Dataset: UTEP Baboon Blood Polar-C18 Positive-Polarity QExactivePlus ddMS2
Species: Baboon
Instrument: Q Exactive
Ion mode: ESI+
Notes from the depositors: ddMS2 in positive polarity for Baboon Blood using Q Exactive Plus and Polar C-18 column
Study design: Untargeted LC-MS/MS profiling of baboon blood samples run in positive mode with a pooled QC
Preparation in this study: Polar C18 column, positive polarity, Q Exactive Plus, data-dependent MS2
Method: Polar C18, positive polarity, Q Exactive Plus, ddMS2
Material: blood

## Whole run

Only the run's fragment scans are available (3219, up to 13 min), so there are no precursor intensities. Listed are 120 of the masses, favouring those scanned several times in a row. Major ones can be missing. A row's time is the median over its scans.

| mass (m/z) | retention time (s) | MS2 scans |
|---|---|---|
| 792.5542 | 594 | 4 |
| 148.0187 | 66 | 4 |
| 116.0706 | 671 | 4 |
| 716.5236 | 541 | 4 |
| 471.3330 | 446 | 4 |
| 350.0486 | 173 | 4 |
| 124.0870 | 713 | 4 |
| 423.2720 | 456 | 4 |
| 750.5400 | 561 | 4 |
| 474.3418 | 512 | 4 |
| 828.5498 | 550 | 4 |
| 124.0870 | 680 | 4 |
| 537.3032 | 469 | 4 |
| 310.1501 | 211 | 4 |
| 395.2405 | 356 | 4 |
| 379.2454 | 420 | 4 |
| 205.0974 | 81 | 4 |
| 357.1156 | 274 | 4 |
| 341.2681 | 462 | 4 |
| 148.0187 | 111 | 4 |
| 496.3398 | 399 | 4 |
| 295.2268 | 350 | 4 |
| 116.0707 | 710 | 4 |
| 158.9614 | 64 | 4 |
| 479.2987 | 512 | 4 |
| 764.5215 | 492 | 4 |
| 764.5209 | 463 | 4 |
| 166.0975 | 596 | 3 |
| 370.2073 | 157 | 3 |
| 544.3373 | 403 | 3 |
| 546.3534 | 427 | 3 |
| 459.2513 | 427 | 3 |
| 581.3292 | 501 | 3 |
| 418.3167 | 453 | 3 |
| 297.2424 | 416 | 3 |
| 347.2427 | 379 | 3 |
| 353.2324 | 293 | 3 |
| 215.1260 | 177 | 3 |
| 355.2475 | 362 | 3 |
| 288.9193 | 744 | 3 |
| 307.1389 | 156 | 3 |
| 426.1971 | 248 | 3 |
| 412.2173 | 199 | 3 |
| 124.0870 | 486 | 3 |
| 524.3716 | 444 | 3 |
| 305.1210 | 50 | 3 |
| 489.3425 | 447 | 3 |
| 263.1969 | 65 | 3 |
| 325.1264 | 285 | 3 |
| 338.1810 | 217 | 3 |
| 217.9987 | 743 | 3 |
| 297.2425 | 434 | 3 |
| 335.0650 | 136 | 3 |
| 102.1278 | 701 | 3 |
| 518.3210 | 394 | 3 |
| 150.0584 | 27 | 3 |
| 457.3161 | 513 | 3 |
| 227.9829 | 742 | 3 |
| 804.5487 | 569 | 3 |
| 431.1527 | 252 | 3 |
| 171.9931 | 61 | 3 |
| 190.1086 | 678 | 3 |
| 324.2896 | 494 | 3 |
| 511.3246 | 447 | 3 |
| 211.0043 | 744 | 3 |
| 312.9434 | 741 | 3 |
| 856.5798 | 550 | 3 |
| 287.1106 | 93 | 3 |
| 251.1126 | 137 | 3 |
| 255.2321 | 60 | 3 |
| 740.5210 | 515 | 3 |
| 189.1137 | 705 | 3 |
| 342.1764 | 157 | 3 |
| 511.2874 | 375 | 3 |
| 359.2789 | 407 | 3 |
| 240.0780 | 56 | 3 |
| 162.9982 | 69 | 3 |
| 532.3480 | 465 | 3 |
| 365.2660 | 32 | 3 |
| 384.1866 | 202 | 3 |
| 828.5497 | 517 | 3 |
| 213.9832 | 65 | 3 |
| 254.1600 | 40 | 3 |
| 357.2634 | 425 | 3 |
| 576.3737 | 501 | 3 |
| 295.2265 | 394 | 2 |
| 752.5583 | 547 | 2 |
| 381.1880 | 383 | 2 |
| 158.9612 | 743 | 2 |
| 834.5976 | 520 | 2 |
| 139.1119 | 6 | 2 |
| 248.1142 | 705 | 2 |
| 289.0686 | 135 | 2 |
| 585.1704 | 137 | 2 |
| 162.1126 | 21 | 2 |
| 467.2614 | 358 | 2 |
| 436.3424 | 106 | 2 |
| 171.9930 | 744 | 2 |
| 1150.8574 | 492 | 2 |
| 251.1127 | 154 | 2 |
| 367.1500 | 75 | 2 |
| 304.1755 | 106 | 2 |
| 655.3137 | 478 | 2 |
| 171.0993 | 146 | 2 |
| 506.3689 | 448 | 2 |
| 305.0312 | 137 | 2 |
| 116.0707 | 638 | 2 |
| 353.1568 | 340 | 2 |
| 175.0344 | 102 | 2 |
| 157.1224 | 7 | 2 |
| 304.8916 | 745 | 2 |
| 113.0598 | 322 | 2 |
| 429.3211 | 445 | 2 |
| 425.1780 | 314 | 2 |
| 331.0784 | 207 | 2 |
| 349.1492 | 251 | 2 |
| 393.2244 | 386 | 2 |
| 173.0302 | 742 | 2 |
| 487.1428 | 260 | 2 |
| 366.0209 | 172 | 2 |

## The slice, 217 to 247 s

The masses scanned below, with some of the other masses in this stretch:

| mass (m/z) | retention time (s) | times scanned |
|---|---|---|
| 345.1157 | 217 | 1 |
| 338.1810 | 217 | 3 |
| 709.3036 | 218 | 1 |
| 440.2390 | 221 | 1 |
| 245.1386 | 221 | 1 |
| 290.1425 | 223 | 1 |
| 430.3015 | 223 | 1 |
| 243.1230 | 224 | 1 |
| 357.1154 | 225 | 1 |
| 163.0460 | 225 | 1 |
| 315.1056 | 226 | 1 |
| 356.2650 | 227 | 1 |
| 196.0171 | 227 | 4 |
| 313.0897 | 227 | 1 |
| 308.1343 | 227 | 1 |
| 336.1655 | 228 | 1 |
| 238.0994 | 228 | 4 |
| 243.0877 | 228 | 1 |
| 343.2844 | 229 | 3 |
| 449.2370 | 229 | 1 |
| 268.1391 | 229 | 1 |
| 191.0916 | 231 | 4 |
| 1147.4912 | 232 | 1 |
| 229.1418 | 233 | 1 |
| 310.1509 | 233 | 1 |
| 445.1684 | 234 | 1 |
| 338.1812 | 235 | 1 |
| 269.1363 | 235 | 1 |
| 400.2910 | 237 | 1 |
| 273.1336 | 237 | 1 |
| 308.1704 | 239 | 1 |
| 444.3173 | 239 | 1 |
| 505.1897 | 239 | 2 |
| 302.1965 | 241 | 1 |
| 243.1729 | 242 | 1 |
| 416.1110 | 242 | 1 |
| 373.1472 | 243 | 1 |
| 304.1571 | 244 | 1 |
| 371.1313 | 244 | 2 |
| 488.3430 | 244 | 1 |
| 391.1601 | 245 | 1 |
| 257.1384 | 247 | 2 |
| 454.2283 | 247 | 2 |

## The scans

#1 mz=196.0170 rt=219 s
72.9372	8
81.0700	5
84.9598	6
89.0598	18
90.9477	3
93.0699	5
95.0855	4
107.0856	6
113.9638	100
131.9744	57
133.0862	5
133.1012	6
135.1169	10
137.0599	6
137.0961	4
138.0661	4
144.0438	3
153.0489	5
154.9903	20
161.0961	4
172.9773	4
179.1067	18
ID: Probably not a sample metabolite as such: iron adduct ion, FeC6H10N3O+. Confidence 0.73.

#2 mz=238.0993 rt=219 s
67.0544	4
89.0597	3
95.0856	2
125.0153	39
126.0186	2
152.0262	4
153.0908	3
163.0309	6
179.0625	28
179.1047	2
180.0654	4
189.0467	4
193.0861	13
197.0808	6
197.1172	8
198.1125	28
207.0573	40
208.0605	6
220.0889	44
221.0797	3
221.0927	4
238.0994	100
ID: [M+H]+ of C13H16ClNO, probably Ketamine, CNC1(c2ccccc2Cl)CCCCC1=O. Confidence 0.82. Class: Benzene and substituted derivatives.
Chance of each structure for C13H16ClNO [M+H]+: Ketamine, CNC1(c2ccccc2Cl)CCCCC1=O (0.82); 1-(2-Chloro-N-methylbenzimidoyl)cyclopentanol, CN=C(c1ccccc1Cl)C1(O)CCCC1 (0.05); 1-(2-chlorophenyl)-2-methyliminocyclohexan-1-ol, CN=C1CCCCC1(O)c1ccccc1Cl (0.04); none of these (0.09)
Peaks: 67.0544 = C5H7+ (loss of C8H10ClNO); 95.0856 = C7H11+ (loss of C6H6ClNO); 125.0153 = C7H6Cl+ chlorobenzyl; 152.0262 = C8H7ClN+ (loss of C5H10O); 163.0309 = C10H8Cl+ (loss of C3H9NO); 179.0625 = C11H12Cl+ (loss of C2H5NO); 189.0467 = C12H10Cl+; 207.0573 = C12H12ClO+ (loss of CH5N); 220.0889 = C13H15ClN+ (loss of H2O); 238.0994 = C13H17ClNO+ precursor

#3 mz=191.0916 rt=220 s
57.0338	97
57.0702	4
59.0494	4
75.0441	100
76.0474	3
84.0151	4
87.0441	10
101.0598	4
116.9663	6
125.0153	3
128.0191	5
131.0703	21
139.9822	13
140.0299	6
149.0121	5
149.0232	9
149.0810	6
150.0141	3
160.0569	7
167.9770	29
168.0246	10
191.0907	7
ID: C8H15O5+; most likely C8H14O5 as [M+H]+. No structure assigned. Confidence 0.78.
Peaks: 57.0338 = C3H5O+ (loss of C5H10O4); 59.0494 = C3H7O+ (loss of C5H8O4); 75.0441 = C3H7O2+ (loss of C5H8O3); 87.0441 = C4H7O2+ (loss of C4H8O3); 131.0703 = C6H11O3+ (loss of C2H4O2); 149.0810 = C6H13O4+ (loss of C2H2O); 191.0907 = C8H15O5+ precursor

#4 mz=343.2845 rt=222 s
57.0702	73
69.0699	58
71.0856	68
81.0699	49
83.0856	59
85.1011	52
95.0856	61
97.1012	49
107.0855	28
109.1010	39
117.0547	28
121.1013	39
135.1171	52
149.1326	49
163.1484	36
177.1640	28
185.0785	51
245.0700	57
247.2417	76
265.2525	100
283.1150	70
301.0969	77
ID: [M+H]+ of C20H38O4; a weak lead is 9-acetyloxyoctadecanoic acid, CCCCCCCCCC(CCCCCCCC(=O)O)OC(C)=O or something close to it. Confidence 0.51. Class: Fatty Acyls.
Chance of each structure for C20H38O4 [M+H]+: 9-acetyloxyoctadecanoic acid, CCCCCCCCCC(CCCCCCCC(=O)O)OC(C)=O (0.04); 12-acetyloxyoctadecanoic acid, CCCCCCC(CCCCCCCCCCC(=O)O)OC(C)=O (0.04); 8-acetyloxyoctadecanoic acid, CCCCCCCCCCC(CCCCCCC(=O)O)OC(C)=O (0.04); 10-acetyloxyoctadecanoic acid, CCCCCCCCC(CCCCCCCCC(=O)O)OC(C)=O (0.03); none of these (0.85)
Peaks: 57.0702 = C4H9+; 69.0699 = C5H9+; 71.0856 = C5H11+; 81.0699 = C6H9+; 83.0856 = C6H11+; 85.1011 = C6H13+; 95.0856 = C7H11+; 97.1012 = C7H13+; 107.0855 = C8H11+; 109.1010 = C8H13+; 117.0547 = C5H9O3+; 121.1013 = C9H13+; 135.1171 = C10H15+; 149.1326 = C11H17+; 163.1484 = C12H19+; 177.1640 = C13H21+; 247.2417 = C18H31+; 265.2525 = C18H33O+ (loss of C2H6O3)

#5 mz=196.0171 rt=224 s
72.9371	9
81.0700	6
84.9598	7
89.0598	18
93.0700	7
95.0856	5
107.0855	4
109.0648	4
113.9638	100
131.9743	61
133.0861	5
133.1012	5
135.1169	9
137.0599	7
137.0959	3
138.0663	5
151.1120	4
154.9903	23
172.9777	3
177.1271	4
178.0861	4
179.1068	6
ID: Probably not a sample metabolite as such: iron adduct ion, FeC6H10N3O+. Confidence 0.73.

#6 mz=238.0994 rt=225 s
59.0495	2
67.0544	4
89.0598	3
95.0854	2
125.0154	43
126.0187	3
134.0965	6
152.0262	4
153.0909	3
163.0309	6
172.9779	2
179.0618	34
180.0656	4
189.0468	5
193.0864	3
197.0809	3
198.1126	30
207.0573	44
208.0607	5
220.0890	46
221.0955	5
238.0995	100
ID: [M+H]+ of C13H16ClNO, probably Ketamine, CNC1(c2ccccc2Cl)CCCCC1=O. Confidence 0.83. Class: Benzene and substituted derivatives.
Chance of each structure for C13H16ClNO [M+H]+: Ketamine, CNC1(c2ccccc2Cl)CCCCC1=O (0.83); 1-(2-Chloro-N-methylbenzimidoyl)cyclopentanol, CN=C(c1ccccc1Cl)C1(O)CCCC1 (0.05); 1-(2-chlorophenyl)-2-methyliminocyclohexan-1-ol, CN=C1CCCCC1(O)c1ccccc1Cl (0.04); none of these (0.08)
Peaks: 59.0495 = C3H7O+ (loss of C10H10ClN); 67.0544 = C5H7+ (loss of C8H10ClNO); 95.0854 = C7H11+ (loss of C6H6ClNO); 125.0154 = C7H6Cl+ chlorobenzyl; 134.0965 = C9H12N+ (loss of C4H5ClO); 152.0262 = C8H7ClN+ (loss of C5H10O); 163.0309 = C10H8Cl+ (loss of C3H9NO); 179.0618 = C11H12Cl+ (loss of C2H5NO); 189.0468 = C12H10Cl+; 207.0573 = C12H12ClO+ (loss of CH5N); 220.0890 = C13H15ClN+ (loss of H2O); 238.0995 = C13H17ClNO+ precursor

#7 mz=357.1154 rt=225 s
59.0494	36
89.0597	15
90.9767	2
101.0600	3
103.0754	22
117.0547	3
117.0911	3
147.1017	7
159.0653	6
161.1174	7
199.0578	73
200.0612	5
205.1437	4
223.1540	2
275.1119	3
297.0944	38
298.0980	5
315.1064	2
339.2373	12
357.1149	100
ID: C14H22NaO9+; most likely C14H22O9 as [M+Na]+. No structure assigned. Confidence 0.99.
Peaks: 59.0494 = C3H7O+; 89.0597 = C4H9O2+; 103.0754 = C5H11O2+; 117.0547 = C5H9O3+; 117.0911 = C6H13O2+; 147.1017 = C7H15O3+; 159.0653 = C7H11O4+ (loss of C7H11NaO5); 161.1174 = C8H17O3+ (loss of C6H5NaO6); 199.0578 = C7H12NaO5+ (loss of C7H10O4); 205.1437 = C10H21O4+ (loss of C4HNaO5); 275.1119 = C12H19O7+ (loss of C2H3NaO2); 297.0944 = C12H18NaO7+ (loss of C2H4O2); 357.1149 = C14H22NaO9+ precursor

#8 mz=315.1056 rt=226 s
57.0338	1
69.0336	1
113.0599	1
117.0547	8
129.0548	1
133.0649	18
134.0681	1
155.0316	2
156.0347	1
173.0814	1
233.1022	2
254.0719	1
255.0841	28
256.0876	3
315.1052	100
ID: C12H20NaO8+; most likely C12H20O8 as [M+Na]+. No structure assigned. This scan alone may not settle the call. Confidence 0.85.
Chance of each structure for C12H20O8 [M+Na]+: [3-(2,3-diacetyloxypropoxy)-2-hydroxypropyl] acetate, CC(=O)OCC(O)COCC(COC(C)=O)OC(C)=O (0.27); CC(=O)OCC(COCC(CO)OC(C)=O)OC(C)=O (0.15); [2-(2,3-diacetyloxypropoxy)-3-hydroxypropyl] acetate, CC(=O)OCC(CO)OCC(COC(C)=O)OC(C)=O (0.07); [3-acetyloxy-2-(2-acetyloxy-1-methoxyethoxy)propyl] acetate, COC(COC(C)=O)OC(COC(C)=O)COC(C)=O (0.03); none of these (0.48)
Peaks: 57.0338 = C3H5O+; 117.0547 = C5H9O3+ (loss of C7H11NaO5); 129.0548 = C6H9O3+ (loss of C6H11NaO5); 133.0649 = C9H9O+; 155.0316 = C5H8NaO4+ (loss of C7H12O4); 233.1022 = C10H17O6+ (loss of C2H3NaO2); 255.0841 = C10H16NaO6+ (loss of C2H4O2); 315.1052 = C12H20NaO8+ precursor

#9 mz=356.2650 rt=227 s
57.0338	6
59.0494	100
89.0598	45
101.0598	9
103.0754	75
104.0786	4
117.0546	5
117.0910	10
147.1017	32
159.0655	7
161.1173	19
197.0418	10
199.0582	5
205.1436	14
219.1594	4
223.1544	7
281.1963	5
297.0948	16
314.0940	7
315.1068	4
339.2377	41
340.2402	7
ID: C16H38NO7+; most likely C16H34O7 as [M+NH4]+. No structure assigned. Confidence 0.97. Class: Organooxygen compounds.
Peaks: 57.0338 = C3H5O+; 59.0494 = C3H7O+; 89.0598 = C4H9O2+; 101.0598 = C5H9O2+; 103.0754 = C5H11O2+; 117.0546 = C5H9O3+; 117.0910 = C6H13O2+; 147.1017 = C7H15O3+; 159.0655 = C7H11O4+; 161.1173 = C8H17O3+; 223.1544 = C10H23O5+ (loss of C6H15NO2); 281.1963 = C13H29O6+ (loss of C3H9NO); 339.2377 = C16H35O7+ (loss of NH3)

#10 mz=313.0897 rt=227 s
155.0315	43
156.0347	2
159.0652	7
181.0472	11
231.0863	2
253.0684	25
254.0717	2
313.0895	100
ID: C12H18NaO8+; most likely C12H18O8 as [M+Na]+. No structure assigned. Confidence 1.00.
Chance of each structure for C12H18O8 [M+Na]+: 2,3-diacetyloxypropyl 2-acetyloxypropanoate, CC(=O)OCC(COC(=O)C(C)OC(C)=O)OC(C)=O (0.18); 2-(2-acetyloxypropanoyloxy)ethyl 2-acetyloxypropanoate, CC(=O)OC(C)C(=O)OCCOC(=O)C(C)OC(C)=O (0.09); 2-(3-acetyloxypropanoyloxy)ethyl 3-acetyloxypropanoate, CC(=O)OCCC(=O)OCCOC(=O)CCOC(C)=O (0.04); CC(=O)OCC(COC(C)=O)OC(=O)C(C)OC(C)=O (in silico) (0.03); none of these (0.66)
Peaks: 155.0315 = C5H8NaO4+ (loss of C7H10O4); 159.0652 = C7H11O4+ (loss of C5H7NaO4); 181.0472 = C7H10NaO4+ (loss of C5H8O4); 231.0863 = C10H15O6+ (loss of C2H3NaO2); 253.0684 = C10H14NaO6+ (loss of C2H4O2); 313.0895 = C12H18NaO8+ precursor

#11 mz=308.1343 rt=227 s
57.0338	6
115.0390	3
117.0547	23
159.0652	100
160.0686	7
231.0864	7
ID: Elutes with scan 10, and together they fit one molecule, C12H18O8, as [M+Na]+ there and [M+NH4]+ here. The ion is then C12H22NO8+.
Peaks: 57.0338 = C3H5O+; 117.0547 = C5H9O3+ (loss of C7H13NO5); 159.0652 = C7H11O4+ (loss of C5H11NO4); 231.0864 = C10H15O6+ (loss of C2H7NO2)

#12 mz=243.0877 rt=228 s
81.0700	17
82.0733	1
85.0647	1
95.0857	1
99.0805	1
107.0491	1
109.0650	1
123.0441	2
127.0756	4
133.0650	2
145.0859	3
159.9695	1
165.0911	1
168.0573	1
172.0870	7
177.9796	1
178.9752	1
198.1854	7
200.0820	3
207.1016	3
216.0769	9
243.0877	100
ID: Best ion formula, uncertain: C12H11N4O2+.

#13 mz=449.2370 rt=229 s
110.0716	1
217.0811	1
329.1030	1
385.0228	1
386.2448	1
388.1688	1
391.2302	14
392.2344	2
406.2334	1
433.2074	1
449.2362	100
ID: Best ion formula, uncertain: C19H38NaO10+. Another ion of the same compound would help confirm this. Confidence 0.65.
Peaks: 391.2302 = C17H36NaO8+ (loss of C2H2O2); 449.2362 = C19H38NaO10+ precursor

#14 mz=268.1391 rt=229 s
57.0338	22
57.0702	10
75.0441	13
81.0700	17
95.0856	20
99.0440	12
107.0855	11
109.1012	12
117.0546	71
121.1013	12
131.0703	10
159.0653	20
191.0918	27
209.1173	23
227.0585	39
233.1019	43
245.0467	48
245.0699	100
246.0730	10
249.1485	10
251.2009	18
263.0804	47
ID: Best ion formula, uncertain: C10H22NO7+.

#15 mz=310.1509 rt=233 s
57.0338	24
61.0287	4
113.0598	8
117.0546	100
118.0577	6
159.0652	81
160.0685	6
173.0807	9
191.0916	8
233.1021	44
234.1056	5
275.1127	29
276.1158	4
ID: C12H24NO8+; most likely C12H20O8 as [M+NH4]+. No structure assigned. Confidence 0.97. Class: Glycerolipids.
Chance of each structure for C12H20O8 [M+NH4]+: [3-(2,3-diacetyloxypropoxy)-2-hydroxypropyl] acetate, CC(=O)OCC(O)COCC(COC(C)=O)OC(C)=O (0.23); CC(=O)OCC(COCC(CO)OC(C)=O)OC(C)=O (0.21); none of these (0.56)
Peaks: 57.0338 = C3H5O+; 113.0598 = C6H9O2+ (loss of C6H15NO6); 117.0546 = C5H9O3+ (loss of C7H15NO5); 159.0652 = C7H11O4+ (loss of C5H13NO4); 173.0807 = C8H13O4+ (loss of C4H11NO4); 191.0916 = C8H15O5+ (loss of C4H9NO3); 233.1021 = C10H17O6+ (loss of C2H7NO2); 275.1127 = C12H19O7+ (loss of H2O + NH3)

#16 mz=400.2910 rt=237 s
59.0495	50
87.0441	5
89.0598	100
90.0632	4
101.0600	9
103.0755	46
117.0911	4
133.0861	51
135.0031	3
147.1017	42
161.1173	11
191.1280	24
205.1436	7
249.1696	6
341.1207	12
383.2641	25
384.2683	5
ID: C18H42NO8+; most likely C18H38O8 as [M+NH4]+. No structure assigned. Confidence 0.98. Class: Organooxygen compounds.
Peaks: 59.0495 = C3H7O+; 87.0441 = C4H7O2+; 89.0598 = C4H9O2+; 101.0600 = C5H9O2+; 103.0755 = C5H11O2+; 117.0911 = C6H13O2+; 133.0861 = C6H13O3+; 147.1017 = C7H15O3+; 161.1173 = C8H17O3+; 191.1280 = C9H19O4+; 205.1436 = C10H21O4+; 383.2641 = C18H39O8+ (loss of NH3)

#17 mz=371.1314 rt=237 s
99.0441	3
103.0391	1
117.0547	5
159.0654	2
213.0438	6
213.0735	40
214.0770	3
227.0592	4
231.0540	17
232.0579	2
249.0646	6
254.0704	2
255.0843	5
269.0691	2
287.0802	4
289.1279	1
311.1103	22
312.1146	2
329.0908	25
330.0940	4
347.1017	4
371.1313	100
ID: C15H24NaO9+; most likely C15H24O9 as [M+Na]+. No structure assigned. Confidence 0.94.
Peaks: 99.0441 = C5H7O2+; 117.0547 = C5H9O3+; 159.0654 = C7H11O4+; 213.0735 = C8H14NaO5+ (loss of C7H10O4); 255.0843 = C10H16NaO6+ (loss of C5H8O3); 311.1103 = C13H20NaO7+ (loss of C2H4O2); 371.1313 = C15H24NaO9+ precursor

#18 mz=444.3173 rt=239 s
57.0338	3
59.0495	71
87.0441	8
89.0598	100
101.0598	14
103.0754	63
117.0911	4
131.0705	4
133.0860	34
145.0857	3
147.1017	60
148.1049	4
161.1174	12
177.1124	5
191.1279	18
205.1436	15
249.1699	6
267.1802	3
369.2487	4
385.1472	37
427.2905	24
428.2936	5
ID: C20H46NO9+; most likely C20H42O9 as [M+NH4]+. No structure assigned. Confidence 0.95. Class: Organooxygen compounds.
Peaks: 59.0495 = C3H7O+; 87.0441 = C4H7O2+; 89.0598 = C4H9O2+; 101.0598 = C5H9O2+; 103.0754 = C5H11O2+; 117.0911 = C6H13O2+; 133.0860 = C6H13O3+; 147.1017 = C7H15O3+; 161.1174 = C8H17O3+; 177.1124 = C8H17O4+; 191.1279 = C9H19O4+; 205.1436 = C10H21O4+; 369.2487 = C17H37O8+ (loss of C3H9NO); 427.2905 = C20H43O9+ (loss of NH3)

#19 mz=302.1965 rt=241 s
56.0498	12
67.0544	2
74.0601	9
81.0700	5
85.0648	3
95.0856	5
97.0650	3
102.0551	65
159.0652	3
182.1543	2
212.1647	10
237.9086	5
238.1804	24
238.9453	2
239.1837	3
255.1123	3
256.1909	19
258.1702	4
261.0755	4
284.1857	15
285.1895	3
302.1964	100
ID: Composition C15H28NO5+; not identified further. Confidence 1.00.
Peaks: 56.0498 = C3H6N+; 74.0601 = C3H8NO+; 81.0700 = C6H9+; 85.0648 = C5H9O+; 95.0856 = C7H11+; 97.0650 = C6H9O+; 102.0551 = C4H8NO2+; 212.1647 = C12H22NO2+ (loss of C3H6O3); 238.1804 = C14H24NO2+ (loss of CH2O2 + H2O); 256.1909 = C14H26NO3+ (loss of CH2O2); 258.1702 = C13H24NO4+ (loss of C2H4O); 284.1857 = C15H26NO4+ (loss of H2O); 302.1964 = C15H28NO5+ precursor

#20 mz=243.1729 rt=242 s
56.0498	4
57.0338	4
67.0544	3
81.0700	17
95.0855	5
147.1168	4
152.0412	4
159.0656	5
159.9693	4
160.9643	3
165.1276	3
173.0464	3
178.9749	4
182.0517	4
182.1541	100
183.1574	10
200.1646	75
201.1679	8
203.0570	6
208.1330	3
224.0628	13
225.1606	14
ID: Fragments with one fitting formula: 95.0855 C7H11+, 81.0700 C6H9+. Formula: undetermined. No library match.

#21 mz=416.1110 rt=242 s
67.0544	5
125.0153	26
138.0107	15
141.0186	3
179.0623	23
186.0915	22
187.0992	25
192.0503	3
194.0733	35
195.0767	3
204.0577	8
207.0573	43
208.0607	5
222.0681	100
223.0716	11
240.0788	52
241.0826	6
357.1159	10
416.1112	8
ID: C18H23ClNO8+; most likely C18H22ClNO8 as [M+H]+. No structure assigned. Confidence 0.93. Class: Organooxygen compounds.
Chance of each structure for C18H22ClNO8 [M+H]+: O=C(O)C1OC(ONC2(c3ccccc3Cl)CCCCC2=O)C(O)C(O)C1O (in silico) (0.22); none of these (0.78)
Peaks: 67.0544 = C5H7+; 125.0153 = C7H6Cl+; 138.0107 = C7H5ClN+; 179.0623 = C11H12Cl+; 186.0915 = C12H12NO+; 187.0992 = C12H13NO+•; 194.0733 = C11H13ClN+; 204.0577 = C12H11ClN+; 207.0573 = C12H12ClO+; 222.0681 = C12H13ClNO+ (loss of C6H10O7); 240.0788 = C12H15ClNO2+ (loss of C6H8O6); 416.1112 = C18H23ClNO8+ precursor

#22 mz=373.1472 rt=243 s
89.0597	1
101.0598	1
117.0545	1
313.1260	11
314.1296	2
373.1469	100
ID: Best ion formula, uncertain: C15H26NaO9+. Confidence 0.53.
Chance of each structure for C15H26O9 [M+Na]+: (5,6-diacetyloxy-2,3,4-trimethoxyhexyl) acetate, COC(COC(C)=O)C(OC)C(OC)C(COC(C)=O)OC(C)=O (0.43); none of these (0.57)
Peaks: 89.0597 = C4H9O2+; 101.0598 = C5H9O2+; 117.0545 = C5H9O3+; 313.1260 = C13H22NaO7+ (loss of C2H4O2); 373.1469 = C15H26NaO9+ precursor

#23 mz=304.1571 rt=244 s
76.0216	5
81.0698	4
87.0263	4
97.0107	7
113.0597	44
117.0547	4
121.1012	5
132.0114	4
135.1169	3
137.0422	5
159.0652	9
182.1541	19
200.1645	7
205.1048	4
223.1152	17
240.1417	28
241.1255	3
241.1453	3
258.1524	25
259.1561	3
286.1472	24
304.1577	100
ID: C14H26NO4S+; most likely C14H25NO4S as [M+H]+. No structure assigned. Confidence 0.76.
Chance of each structure for C14H25NO4S [M+H]+: O=C(O)CCCCCCCCCC1NC(C(=O)O)CS1 (in silico) (0.16); none of these (0.84)
Peaks: 76.0216 = C2H6NS+; 81.0698 = C6H9+; 87.0263 = C4H7S+; 97.0107 = C5H5S+; 113.0597 = C6H9O2+ (loss of C8H17NO2S); 117.0547 = C5H9O3+ (loss of C9H17NOS); 121.1012 = C9H13+ (loss of C5H13NO4S); 132.0114 = C4H6NO2S+ (loss of C10H20O2); 135.1169 = C10H15+ (loss of C4H11NO4S); 137.0422 = C8H9S+; 159.0652 = C7H11O4+ (loss of C7H15NS); 182.1541 = C11H20NO+ (loss of C3H6O3S); 200.1645 = C11H22NO2+ (loss of C3H4O2S); 205.1048 = C13H17S+; 223.1152 = C13H19OS+; 240.1417 = C13H22NOS+ (loss of CH2O2 + H2O); 241.1255 = C13H21O2S+ (loss of CH5NO2); 258.1524 = C13H24NO2S+ (loss of CH2O2); 286.1472 = C14H24NO3S+ (loss of H2O); 304.1577 = C14H26NO4S+ precursor

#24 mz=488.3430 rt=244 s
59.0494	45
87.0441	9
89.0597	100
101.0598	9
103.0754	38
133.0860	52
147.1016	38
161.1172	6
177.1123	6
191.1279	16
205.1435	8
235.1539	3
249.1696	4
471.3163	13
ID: C22H50NO10+; most likely C22H46O10 as [M+NH4]+. No structure assigned. Confidence 0.98. Class: Organooxygen compounds.
Chance of each structure for C22H46O10 [M+NH4]+: CCCOCCOCCOCCOCCOCCOCCOCCOCCOCCOC (0.28); COCCOCCOCCOCCOCCOCCOCCOCCOCCOC(C)C (0.11); none of these (0.61)
Peaks: 59.0494 = C3H7O+; 87.0441 = C4H7O2+; 89.0597 = C4H9O2+; 101.0598 = C5H9O2+; 103.0754 = C5H11O2+; 133.0860 = C6H13O3+; 147.1016 = C7H15O3+; 161.1172 = C8H17O3+; 177.1123 = C8H17O4+; 191.1279 = C9H19O4+; 205.1435 = C10H21O4+; 249.1696 = C12H25O5+; 471.3163 = C22H47O10+ (loss of NH3)

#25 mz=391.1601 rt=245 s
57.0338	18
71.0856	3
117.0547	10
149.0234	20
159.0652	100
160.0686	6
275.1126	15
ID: Composition C17H27O10+; not identified further. Another ion of the same compound would help confirm this. Confidence 0.96.
Peaks: 57.0338 = C3H5O+; 117.0547 = C5H9O3+; 149.0234 = C8H5O3+; 159.0652 = C7H11O4+; 275.1126 = C12H19O7+ (loss of C5H8O3)

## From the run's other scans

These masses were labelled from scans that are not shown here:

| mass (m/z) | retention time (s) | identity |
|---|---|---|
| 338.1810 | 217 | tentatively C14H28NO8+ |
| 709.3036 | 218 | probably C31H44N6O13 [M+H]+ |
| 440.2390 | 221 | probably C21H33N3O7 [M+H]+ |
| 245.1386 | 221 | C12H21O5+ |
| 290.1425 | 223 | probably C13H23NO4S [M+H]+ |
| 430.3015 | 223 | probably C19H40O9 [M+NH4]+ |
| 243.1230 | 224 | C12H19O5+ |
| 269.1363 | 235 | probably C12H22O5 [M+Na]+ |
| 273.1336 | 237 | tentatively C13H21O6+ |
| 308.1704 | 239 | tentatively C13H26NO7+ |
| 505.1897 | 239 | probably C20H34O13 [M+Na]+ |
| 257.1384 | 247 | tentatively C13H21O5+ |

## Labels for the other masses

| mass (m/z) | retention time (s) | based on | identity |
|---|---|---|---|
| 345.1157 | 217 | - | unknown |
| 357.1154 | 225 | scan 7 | probably C14H22O9 [M+Na]+ |
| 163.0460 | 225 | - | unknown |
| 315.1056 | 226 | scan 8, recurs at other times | probably C12H20O8 [M+Na]+ (perhaps background, or a peak's tail) |
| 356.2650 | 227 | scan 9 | probably C16H34O7 [M+NH4]+ |
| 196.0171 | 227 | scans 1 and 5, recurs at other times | probably an iron adduct ion (perhaps background, or a peak's tail) |
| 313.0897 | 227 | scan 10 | probably C12H18O8 [M+Na]+ |
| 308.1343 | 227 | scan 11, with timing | probably [M+NH4]+ of the molecule that gives 313.0897 (C12H18O8) |
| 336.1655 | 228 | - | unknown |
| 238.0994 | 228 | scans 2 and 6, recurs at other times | likely Ketamine, C13H16ClNO [M+H]+ (perhaps background, or a peak's tail) |
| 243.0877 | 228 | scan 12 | tentatively C12H11N4O2+ |
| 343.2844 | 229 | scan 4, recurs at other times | tentatively 9-acetyloxyoctadecanoic acid or an isomer, C20H38O4 [M+H]+ (perhaps background, or a peak's tail) |
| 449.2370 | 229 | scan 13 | tentatively C19H38NaO10+ |
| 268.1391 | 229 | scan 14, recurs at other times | tentatively C10H22NO7+ (perhaps background, or a peak's tail) |
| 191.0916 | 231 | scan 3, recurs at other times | probably C8H14O5 [M+H]+ (perhaps background, or a peak's tail) |
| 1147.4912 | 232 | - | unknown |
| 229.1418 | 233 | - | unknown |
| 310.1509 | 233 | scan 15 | probably C12H20O8 [M+NH4]+ |
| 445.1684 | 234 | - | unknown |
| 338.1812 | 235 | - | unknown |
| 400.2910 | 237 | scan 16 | probably C18H38O8 [M+NH4]+ |
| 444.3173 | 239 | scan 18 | probably C20H42O9 [M+NH4]+ |
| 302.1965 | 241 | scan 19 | C15H28NO5+ |
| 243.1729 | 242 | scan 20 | unknown |
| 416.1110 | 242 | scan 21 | probably C18H22ClNO8 [M+H]+ |
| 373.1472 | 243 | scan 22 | tentatively C15H26NaO9+ |
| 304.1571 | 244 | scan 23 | probably C14H25NO4S [M+H]+ |
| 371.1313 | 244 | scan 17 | probably C15H24O9 [M+Na]+ |
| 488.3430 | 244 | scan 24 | probably C22H46O10 [M+NH4]+ |
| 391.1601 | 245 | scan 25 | probably C17H27O10+ |
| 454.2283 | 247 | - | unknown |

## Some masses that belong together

- At 227 s, 2 masses probably come from one molecule, C12H18O8: 313.0897 [M+Na]+ and 308.1343 [M+NH4]+.